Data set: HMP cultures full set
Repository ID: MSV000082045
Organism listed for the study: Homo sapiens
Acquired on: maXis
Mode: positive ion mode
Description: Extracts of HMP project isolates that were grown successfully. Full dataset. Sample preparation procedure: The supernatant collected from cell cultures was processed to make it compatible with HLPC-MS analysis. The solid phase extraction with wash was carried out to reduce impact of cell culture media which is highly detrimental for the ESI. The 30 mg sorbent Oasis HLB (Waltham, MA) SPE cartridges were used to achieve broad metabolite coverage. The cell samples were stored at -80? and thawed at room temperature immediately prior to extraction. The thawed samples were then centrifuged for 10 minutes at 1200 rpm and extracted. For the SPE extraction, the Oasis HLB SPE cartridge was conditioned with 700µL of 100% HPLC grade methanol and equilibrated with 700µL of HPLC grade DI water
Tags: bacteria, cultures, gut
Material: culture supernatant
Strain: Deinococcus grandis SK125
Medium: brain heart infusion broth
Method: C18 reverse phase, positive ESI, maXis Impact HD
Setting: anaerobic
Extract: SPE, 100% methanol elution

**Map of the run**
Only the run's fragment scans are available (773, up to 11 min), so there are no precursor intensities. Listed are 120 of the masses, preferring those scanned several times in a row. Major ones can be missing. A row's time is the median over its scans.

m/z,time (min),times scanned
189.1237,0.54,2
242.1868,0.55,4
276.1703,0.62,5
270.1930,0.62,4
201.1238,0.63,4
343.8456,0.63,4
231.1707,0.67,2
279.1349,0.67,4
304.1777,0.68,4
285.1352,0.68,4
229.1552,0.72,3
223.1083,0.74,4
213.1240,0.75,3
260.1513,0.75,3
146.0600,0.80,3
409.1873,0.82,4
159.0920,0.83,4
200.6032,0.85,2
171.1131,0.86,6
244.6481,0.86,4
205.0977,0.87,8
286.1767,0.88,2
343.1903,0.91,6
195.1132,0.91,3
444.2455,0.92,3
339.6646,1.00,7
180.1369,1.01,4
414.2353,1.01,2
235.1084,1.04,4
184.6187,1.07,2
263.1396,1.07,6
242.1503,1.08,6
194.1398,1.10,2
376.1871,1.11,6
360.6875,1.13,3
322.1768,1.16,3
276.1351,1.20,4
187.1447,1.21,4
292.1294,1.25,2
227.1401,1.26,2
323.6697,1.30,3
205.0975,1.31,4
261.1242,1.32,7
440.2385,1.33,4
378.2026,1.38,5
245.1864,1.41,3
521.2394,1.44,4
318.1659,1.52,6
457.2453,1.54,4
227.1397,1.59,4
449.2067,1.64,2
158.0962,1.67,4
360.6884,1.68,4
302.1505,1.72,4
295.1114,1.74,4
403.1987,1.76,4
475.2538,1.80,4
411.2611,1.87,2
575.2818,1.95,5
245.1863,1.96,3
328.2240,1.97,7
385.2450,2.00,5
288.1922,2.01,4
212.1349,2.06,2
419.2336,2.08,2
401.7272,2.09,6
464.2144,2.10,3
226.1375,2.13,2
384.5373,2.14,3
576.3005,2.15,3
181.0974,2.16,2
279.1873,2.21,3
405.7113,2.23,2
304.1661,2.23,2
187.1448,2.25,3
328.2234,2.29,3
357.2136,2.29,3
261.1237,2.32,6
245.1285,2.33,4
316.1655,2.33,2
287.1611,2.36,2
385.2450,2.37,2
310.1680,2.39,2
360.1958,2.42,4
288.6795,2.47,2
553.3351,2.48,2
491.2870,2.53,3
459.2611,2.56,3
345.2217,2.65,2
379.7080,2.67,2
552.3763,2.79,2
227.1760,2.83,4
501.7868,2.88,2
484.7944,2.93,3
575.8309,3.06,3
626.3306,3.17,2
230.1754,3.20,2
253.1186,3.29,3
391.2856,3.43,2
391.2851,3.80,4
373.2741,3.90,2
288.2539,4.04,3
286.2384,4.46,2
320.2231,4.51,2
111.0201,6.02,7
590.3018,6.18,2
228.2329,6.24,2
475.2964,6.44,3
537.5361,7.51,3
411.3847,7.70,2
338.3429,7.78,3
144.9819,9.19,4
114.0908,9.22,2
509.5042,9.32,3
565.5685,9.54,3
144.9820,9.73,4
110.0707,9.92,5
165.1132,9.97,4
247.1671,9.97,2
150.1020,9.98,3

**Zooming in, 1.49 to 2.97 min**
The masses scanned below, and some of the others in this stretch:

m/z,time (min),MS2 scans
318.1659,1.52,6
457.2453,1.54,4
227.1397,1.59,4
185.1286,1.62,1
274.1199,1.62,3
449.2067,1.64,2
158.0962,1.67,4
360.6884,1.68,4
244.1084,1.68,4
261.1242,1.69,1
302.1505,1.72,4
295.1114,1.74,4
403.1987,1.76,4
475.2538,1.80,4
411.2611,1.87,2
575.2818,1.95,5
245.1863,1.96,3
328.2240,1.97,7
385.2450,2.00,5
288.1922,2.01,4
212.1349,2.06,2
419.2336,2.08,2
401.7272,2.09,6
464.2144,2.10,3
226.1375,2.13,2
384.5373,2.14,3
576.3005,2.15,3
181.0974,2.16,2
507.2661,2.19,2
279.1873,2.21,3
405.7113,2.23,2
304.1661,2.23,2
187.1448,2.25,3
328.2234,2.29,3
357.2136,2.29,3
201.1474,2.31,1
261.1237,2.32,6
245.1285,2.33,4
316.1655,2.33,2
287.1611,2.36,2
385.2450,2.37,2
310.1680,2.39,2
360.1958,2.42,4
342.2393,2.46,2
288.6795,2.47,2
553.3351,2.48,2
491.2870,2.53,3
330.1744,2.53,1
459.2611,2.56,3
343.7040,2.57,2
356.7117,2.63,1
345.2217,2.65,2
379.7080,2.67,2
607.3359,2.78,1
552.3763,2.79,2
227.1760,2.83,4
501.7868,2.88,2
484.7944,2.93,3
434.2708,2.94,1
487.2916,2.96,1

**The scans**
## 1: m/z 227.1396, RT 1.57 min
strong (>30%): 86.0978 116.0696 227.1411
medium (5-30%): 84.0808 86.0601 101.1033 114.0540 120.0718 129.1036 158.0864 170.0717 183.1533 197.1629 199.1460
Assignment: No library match. No formula scored well. Fragments with one fitting formula: 116.0696 C5H10NO2+, 86.0601 C4H8NO+, 84.0808 C5H10N+. Commonly read as 84.0808 (lysine or pipecolate immonium), though other structures fit.

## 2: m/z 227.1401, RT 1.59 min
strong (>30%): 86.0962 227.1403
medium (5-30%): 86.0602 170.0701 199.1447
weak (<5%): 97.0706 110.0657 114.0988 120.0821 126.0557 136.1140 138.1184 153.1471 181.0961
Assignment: Likely formula C11H18N2O3 ([M+H]+, ion C11H19N2O3+). Likely class: Carboxylic acids and derivatives.
Peak formulas, by exact mass: 86.0602 C4H8NO+; 86.0962 C5H12N+; 126.0557 C6H8NO2+; 181.0961 C9H13N2O2+ loss of C2H6O; 199.1447 C10H19N2O2+ loss of CO; 227.1403 precursor

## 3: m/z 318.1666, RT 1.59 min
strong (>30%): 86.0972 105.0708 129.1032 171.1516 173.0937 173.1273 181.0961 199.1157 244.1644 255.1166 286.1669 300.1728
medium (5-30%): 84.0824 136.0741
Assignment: Tentative composition C13H24N3O6+. This scan alone may not settle the call.

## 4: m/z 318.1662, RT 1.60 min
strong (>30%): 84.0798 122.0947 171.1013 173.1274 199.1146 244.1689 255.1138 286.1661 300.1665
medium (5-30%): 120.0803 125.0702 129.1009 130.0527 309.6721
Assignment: Tentative composition C13H24N3O6+. This scan alone may not settle the call.

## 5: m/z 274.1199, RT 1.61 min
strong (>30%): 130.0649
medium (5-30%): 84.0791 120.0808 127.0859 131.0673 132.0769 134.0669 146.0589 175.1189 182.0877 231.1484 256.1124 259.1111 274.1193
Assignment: Likely formula C14H15N3O3 ([M+H]+, ion C14H16N3O3+). This scan alone may not settle the call.
Peak formulas, by exact mass: 127.0859 C6H11N2O+; 130.0649 C9H8N+; 132.0769 C4H10N3O2+; 146.0589 C9H8NO+; 274.1193 precursor

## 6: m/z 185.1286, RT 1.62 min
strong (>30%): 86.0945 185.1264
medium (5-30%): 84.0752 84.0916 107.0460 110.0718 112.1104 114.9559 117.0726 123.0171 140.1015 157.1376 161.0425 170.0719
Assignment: Tentative composition C9H17N2O2+. Some main peaks are unassigned, so the spectrum may be mixed.

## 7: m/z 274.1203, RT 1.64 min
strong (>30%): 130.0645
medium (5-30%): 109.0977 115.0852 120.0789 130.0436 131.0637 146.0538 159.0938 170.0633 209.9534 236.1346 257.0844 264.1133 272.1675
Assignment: Likely formula C14H15N3O3 ([M+H]+, ion C14H16N3O3+). This scan alone may not settle the call.
Peak formulas, by exact mass: 115.0852 C5H11N2O+; 130.0645 C9H8N+

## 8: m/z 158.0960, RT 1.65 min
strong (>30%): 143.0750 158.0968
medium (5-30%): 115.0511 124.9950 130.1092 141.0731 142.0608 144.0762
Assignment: Tentative composition C11H12N+.

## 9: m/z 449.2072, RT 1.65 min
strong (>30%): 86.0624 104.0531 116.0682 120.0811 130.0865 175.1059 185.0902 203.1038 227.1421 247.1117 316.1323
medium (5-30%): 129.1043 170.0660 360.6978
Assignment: Tentative composition C18H33N4O7S+.
Peak formulas, by exact mass: 104.0531 C4H10NS+; 130.0865 C6H12NO2+; 170.0660 C4H12NO6+; 175.1059 C7H15N2O3+; 185.0902 C8H13N2O3+; 203.1038 C11H13N3O+•; 227.1421 C16H19O+; 247.1117 C10H19N2O3S+; 316.1323 C13H22N3O4S+
Structure candidates for C18H32N4O7S [M+H]+, most likely first: 0.33 CSCCC(NC(=O)C(NC(=O)C(N)C(C)O)C(C)O)C(=O)N1CCCC1C(=O)O; 0.67 not listed

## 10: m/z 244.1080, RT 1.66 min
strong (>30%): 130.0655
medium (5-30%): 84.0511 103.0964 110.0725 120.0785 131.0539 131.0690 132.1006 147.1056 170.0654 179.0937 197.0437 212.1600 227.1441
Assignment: Likely formula C13H13N3O2 ([M+H]+, ion C13H14N3O2+).
Peak formulas, by exact mass: 130.0655 C9H8N+

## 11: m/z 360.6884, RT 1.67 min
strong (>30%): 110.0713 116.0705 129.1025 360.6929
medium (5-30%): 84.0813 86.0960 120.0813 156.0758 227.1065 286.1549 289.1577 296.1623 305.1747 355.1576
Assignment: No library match. No formula scored well. Fragments with one fitting formula: 129.1025 C6H13N2O+, 116.0705 C5H10NO2+, 86.0960 C5H12N+, 84.0813 C5H10N+. Commonly read as 86.0960 (leucine or isoleucine immonium), though other structures fit.

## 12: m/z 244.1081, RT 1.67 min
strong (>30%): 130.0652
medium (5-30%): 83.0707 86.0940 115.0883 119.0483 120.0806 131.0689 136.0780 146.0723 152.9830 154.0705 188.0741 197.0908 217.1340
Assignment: Likely formula C13H13N3O2 ([M+H]+, ion C13H14N3O2+).
Peak formulas, by exact mass: 119.0483 C8H7O+; 130.0652 C9H8N+

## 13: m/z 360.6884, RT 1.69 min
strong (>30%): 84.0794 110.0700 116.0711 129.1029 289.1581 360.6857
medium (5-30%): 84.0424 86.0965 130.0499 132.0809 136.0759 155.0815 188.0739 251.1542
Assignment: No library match. No formula scored well. Fragments with one fitting formula: 136.0759 C8H10NO+, 132.0809 C9H10N+, 130.0499 C5H8NO3+, 129.1029 C6H13N2O+, 116.0711 C5H10NO2+, 86.0965 C5H12N+, 84.0794 C5H10N+. Commonly read as 136.0759 (tyrosine immonium), 86.0965 (leucine or isoleucine immonium), 84.0794 (lysine or pipecolate immonium), though other structures fit.

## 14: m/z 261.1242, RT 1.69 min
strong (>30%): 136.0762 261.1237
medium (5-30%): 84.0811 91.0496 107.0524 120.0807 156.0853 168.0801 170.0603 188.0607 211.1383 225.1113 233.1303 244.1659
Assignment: Tentative composition C14H17N2O3+.

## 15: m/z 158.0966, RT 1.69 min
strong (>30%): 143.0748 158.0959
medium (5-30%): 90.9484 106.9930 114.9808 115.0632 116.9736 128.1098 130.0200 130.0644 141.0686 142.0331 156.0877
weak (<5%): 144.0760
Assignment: Likely formula C11H11N ([M+H]+, ion C11H12N+).

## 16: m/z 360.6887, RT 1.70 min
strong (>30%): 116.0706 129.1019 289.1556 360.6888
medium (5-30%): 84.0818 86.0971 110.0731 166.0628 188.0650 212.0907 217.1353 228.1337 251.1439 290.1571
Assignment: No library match. No formula scored well. Fragments with one fitting formula: 116.0706 C5H10NO2+, 86.0971 C5H12N+, 84.0818 C5H10N+. Commonly read as 86.0971 (leucine or isoleucine immonium), 84.0818 (lysine or pipecolate immonium), though other structures fit.

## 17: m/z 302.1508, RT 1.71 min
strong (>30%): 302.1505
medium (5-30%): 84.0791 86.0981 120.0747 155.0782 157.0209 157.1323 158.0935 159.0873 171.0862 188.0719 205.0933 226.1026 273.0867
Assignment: Tentative composition C16H20N3O3+. This scan alone may not settle the call.

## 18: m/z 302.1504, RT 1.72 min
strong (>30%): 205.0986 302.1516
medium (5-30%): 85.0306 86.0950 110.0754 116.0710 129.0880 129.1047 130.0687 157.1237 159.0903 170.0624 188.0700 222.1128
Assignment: Likely formula C16H19N3O3 ([M+H]+, ion C16H20N3O3+).

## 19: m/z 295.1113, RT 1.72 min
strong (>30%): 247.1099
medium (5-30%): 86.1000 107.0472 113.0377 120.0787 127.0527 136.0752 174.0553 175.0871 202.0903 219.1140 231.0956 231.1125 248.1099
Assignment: Tentative composition C14H19N2O3S+. This scan alone may not settle the call.

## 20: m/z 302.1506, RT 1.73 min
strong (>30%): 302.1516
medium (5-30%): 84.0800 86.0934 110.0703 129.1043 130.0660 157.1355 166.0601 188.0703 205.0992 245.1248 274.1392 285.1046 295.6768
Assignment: Likely formula C16H19N3O3 ([M+H]+, ion C16H20N3O3+).

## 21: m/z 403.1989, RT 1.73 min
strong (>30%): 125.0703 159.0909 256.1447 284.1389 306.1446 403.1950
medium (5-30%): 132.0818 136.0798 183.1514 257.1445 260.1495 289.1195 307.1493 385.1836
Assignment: Tentatively CC(O)C(NC(=O)C(Cc1c[nH]c2ccccc12)NC(=O)C1CCCN1)C(=O)O or a related isomer (C20H26N4O5, [M+H]+). Likely class: Carboxylic acids and derivatives.
Peak formulas, by exact mass: 125.0703 C6H9N2O+; 159.0909 C10H11N2+; 256.1447 C15H18N3O+; 260.1495 C12H22NO5+; 284.1389 C16H18N3O2+; 306.1446 C15H20N3O4+ loss of C5H7NO; 385.1836 C20H25N4O4+ loss of H2O; 403.1950 precursor

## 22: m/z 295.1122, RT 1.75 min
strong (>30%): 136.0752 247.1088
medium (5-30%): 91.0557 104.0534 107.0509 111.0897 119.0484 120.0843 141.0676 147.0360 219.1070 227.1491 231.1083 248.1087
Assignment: Tentative composition C14H19N2O3S+. This scan alone may not settle the call.

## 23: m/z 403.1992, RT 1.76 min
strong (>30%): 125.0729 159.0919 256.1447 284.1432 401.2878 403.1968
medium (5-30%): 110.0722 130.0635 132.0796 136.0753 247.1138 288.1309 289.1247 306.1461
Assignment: Tentatively CC(O)C(NC(=O)C(Cc1c[nH]c2ccccc12)NC(=O)C1CCCN1)C(=O)O or a related isomer (C20H26N4O5, [M+H]+). Likely class: Carboxylic acids and derivatives.
Peak formulas, by exact mass: 130.0635 C9H8N+; 132.0796 C9H10N+; 136.0753 C8H10NO+; 159.0919 C10H11N2+; 256.1447 C15H18N3O+; 403.1968 precursor

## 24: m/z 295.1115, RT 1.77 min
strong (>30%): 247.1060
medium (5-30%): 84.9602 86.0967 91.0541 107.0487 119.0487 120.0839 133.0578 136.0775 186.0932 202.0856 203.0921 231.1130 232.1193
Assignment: Tentative composition C14H19N2O3S+. This scan alone may not settle the call.
Peak formulas, by exact mass: 86.0967 C5H12N+; 91.0541 C7H7+; 107.0487 C7H7O+; 119.0487 C8H7O+; 136.0775 C5H14NOS+; 186.0932 C9H16NOS+; 202.0856 C12H12NO2+ loss of C2H7NOS; 231.1130 C13H15N2O2+ loss of CH4OS; 232.1193 C13H16N2O2+•; 247.1060 C13H15N2O3+ loss of CH4S
Structure candidates for C14H18N2O3S [M+H]+, most likely first: 0.30 CSCCC1NC(=O)C(Cc2ccc(O)cc2)NC1=O; 0.70 not listed

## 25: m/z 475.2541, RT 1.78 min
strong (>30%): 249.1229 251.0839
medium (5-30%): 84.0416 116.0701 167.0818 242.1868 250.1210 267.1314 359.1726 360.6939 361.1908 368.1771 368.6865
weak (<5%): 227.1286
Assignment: Tentative composition C22H36N4NaO6+. This scan alone may not settle the call.
Peak formulas, by exact mass: 84.0416 C2H7NNaO+; 116.0701 C5H10NO2+; 368.1771 C15H27N3NaO6+

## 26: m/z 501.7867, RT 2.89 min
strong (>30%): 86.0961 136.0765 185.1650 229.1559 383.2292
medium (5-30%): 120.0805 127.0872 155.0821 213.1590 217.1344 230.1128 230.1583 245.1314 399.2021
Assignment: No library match. No formula scored well. Fragments with one fitting formula: 136.0765 C8H10NO+, 127.0872 C6H11N2O+, 86.0961 C5H12N+. Commonly read as 136.0765 (tyrosine immonium), 86.0961 (leucine or isoleucine immonium), though other structures fit.

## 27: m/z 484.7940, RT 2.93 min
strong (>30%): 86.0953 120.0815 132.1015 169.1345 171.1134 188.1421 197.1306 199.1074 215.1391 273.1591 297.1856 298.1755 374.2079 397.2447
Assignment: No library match. No formula scored well. Fragments with one fitting formula: 86.0953 C5H12N+. Commonly read as 86.0953 (leucine or isoleucine immonium), though other structures fit.

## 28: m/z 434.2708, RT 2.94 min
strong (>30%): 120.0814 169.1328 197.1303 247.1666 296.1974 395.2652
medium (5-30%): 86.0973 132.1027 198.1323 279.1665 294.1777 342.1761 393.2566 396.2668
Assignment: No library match. No formula scored well. Fragments with one fitting formula: 132.1027 C6H14NO2+, 86.0973 C5H12N+. Commonly read as 86.0973 (leucine or isoleucine immonium), though other structures fit.

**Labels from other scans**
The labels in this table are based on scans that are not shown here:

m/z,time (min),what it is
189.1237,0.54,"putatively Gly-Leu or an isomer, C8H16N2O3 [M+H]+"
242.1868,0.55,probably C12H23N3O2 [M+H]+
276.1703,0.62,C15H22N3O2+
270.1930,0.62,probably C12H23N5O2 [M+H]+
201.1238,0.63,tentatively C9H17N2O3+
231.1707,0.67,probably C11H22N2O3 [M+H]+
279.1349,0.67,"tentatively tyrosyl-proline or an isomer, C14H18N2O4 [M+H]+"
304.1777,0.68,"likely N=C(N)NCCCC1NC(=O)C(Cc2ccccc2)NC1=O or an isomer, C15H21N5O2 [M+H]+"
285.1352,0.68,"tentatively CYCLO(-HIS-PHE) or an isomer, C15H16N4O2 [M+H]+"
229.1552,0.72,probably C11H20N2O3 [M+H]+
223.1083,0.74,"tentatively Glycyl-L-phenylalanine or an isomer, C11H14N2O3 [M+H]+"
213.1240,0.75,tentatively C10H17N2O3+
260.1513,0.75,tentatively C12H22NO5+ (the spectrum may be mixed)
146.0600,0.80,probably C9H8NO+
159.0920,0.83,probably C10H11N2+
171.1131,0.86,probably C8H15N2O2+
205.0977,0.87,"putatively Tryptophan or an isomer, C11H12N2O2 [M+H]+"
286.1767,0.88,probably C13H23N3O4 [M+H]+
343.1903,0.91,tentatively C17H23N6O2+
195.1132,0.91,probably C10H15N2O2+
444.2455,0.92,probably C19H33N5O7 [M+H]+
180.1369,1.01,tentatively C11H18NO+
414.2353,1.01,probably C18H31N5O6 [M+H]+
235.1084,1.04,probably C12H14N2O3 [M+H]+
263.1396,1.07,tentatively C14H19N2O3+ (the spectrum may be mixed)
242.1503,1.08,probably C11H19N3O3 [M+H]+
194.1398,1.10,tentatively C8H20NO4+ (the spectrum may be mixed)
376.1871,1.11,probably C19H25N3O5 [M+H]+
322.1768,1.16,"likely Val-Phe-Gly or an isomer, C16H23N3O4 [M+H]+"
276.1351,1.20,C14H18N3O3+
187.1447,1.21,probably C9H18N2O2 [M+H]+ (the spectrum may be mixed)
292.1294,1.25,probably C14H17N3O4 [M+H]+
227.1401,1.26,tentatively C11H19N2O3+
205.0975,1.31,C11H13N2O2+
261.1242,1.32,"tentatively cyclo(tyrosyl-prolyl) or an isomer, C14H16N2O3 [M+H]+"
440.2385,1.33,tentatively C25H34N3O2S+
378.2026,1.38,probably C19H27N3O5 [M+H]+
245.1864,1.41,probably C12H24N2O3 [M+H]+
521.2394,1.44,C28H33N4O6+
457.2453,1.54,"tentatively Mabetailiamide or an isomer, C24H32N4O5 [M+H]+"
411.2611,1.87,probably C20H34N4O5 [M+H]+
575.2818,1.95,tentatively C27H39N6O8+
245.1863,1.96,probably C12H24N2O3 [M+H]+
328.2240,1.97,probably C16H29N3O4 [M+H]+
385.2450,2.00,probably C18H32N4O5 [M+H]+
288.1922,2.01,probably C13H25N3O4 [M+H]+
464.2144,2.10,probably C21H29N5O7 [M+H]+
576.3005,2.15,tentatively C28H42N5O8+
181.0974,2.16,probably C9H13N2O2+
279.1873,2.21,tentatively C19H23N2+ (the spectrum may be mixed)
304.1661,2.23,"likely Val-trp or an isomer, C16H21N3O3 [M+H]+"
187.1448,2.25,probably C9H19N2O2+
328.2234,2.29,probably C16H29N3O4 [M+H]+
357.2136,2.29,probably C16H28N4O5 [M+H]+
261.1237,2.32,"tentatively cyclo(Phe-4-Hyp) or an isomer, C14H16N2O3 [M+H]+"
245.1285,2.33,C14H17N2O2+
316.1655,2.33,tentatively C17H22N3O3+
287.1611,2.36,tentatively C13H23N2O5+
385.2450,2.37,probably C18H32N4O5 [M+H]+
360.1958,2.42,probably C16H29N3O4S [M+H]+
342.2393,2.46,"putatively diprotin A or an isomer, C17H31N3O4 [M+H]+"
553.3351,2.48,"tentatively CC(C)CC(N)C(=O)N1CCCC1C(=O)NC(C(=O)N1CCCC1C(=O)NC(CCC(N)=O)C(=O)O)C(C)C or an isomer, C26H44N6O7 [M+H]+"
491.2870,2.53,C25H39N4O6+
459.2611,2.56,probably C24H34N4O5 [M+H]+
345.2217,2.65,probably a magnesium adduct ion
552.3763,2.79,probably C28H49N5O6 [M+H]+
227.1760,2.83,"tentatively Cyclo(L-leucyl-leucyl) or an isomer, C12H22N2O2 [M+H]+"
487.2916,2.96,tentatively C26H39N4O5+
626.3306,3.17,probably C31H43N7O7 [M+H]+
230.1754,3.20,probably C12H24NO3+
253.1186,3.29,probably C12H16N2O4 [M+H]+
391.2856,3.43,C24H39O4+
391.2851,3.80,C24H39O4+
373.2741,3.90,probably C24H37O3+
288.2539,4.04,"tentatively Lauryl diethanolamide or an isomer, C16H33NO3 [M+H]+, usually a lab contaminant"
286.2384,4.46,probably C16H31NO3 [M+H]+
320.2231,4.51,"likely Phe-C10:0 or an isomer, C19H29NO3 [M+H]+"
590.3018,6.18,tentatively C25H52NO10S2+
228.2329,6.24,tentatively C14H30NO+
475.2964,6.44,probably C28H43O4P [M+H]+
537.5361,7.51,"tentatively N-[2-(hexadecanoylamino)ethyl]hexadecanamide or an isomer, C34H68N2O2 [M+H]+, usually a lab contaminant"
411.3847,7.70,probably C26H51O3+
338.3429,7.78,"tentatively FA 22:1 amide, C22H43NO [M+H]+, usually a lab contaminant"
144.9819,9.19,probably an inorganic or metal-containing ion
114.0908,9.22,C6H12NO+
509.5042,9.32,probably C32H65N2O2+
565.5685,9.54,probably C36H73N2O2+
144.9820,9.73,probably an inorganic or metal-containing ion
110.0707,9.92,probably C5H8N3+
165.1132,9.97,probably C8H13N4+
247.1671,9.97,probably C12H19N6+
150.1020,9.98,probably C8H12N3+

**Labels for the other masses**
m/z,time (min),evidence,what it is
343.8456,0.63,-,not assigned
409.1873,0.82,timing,probably [2M+H]+ of the molecule that gives 205.0977 (putatively Tryptophan or an isomer)
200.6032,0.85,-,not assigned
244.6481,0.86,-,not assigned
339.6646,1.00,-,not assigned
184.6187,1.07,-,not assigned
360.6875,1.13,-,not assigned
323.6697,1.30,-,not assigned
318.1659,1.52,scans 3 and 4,tentatively C13H24N3O6+
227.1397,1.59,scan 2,probably C11H18N2O3 [M+H]+
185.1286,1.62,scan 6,tentatively C9H17N2O2+ (the spectrum may be mixed)
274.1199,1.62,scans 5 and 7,probably C14H15N3O3 [M+H]+
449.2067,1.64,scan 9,tentatively C18H33N4O7S+
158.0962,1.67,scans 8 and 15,probably C11H11N [M+H]+
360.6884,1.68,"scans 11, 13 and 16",not assigned
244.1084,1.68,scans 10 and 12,probably C13H13N3O2 [M+H]+
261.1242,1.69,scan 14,tentatively C14H17N2O3+
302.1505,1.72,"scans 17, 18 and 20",probably C16H19N3O3 [M+H]+
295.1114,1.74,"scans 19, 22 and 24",tentatively C14H19N2O3S+
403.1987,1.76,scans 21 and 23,"tentatively CC(O)C(NC(=O)C(Cc1c[nH]c2ccccc12)NC(=O)C1CCCN1)C(=O)O or an isomer, C20H26N4O5 [M+H]+"
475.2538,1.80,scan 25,tentatively C22H36N4NaO6+
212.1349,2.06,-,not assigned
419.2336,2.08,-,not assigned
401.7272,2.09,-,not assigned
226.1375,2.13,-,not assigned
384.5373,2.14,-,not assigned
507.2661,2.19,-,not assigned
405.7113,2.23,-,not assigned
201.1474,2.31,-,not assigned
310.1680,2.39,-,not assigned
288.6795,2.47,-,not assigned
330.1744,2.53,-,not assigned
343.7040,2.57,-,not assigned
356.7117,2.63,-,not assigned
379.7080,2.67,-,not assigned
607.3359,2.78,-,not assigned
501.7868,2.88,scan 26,not assigned
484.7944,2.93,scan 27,not assigned
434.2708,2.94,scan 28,not assigned
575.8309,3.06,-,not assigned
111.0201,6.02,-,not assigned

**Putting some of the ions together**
- At 0.87 min, 2 masses probably come from one molecule, putatively Tryptophan or an isomer (C11H12N2O2): 205.0977 [M+H]+ and 409.1873 [2M+H]+.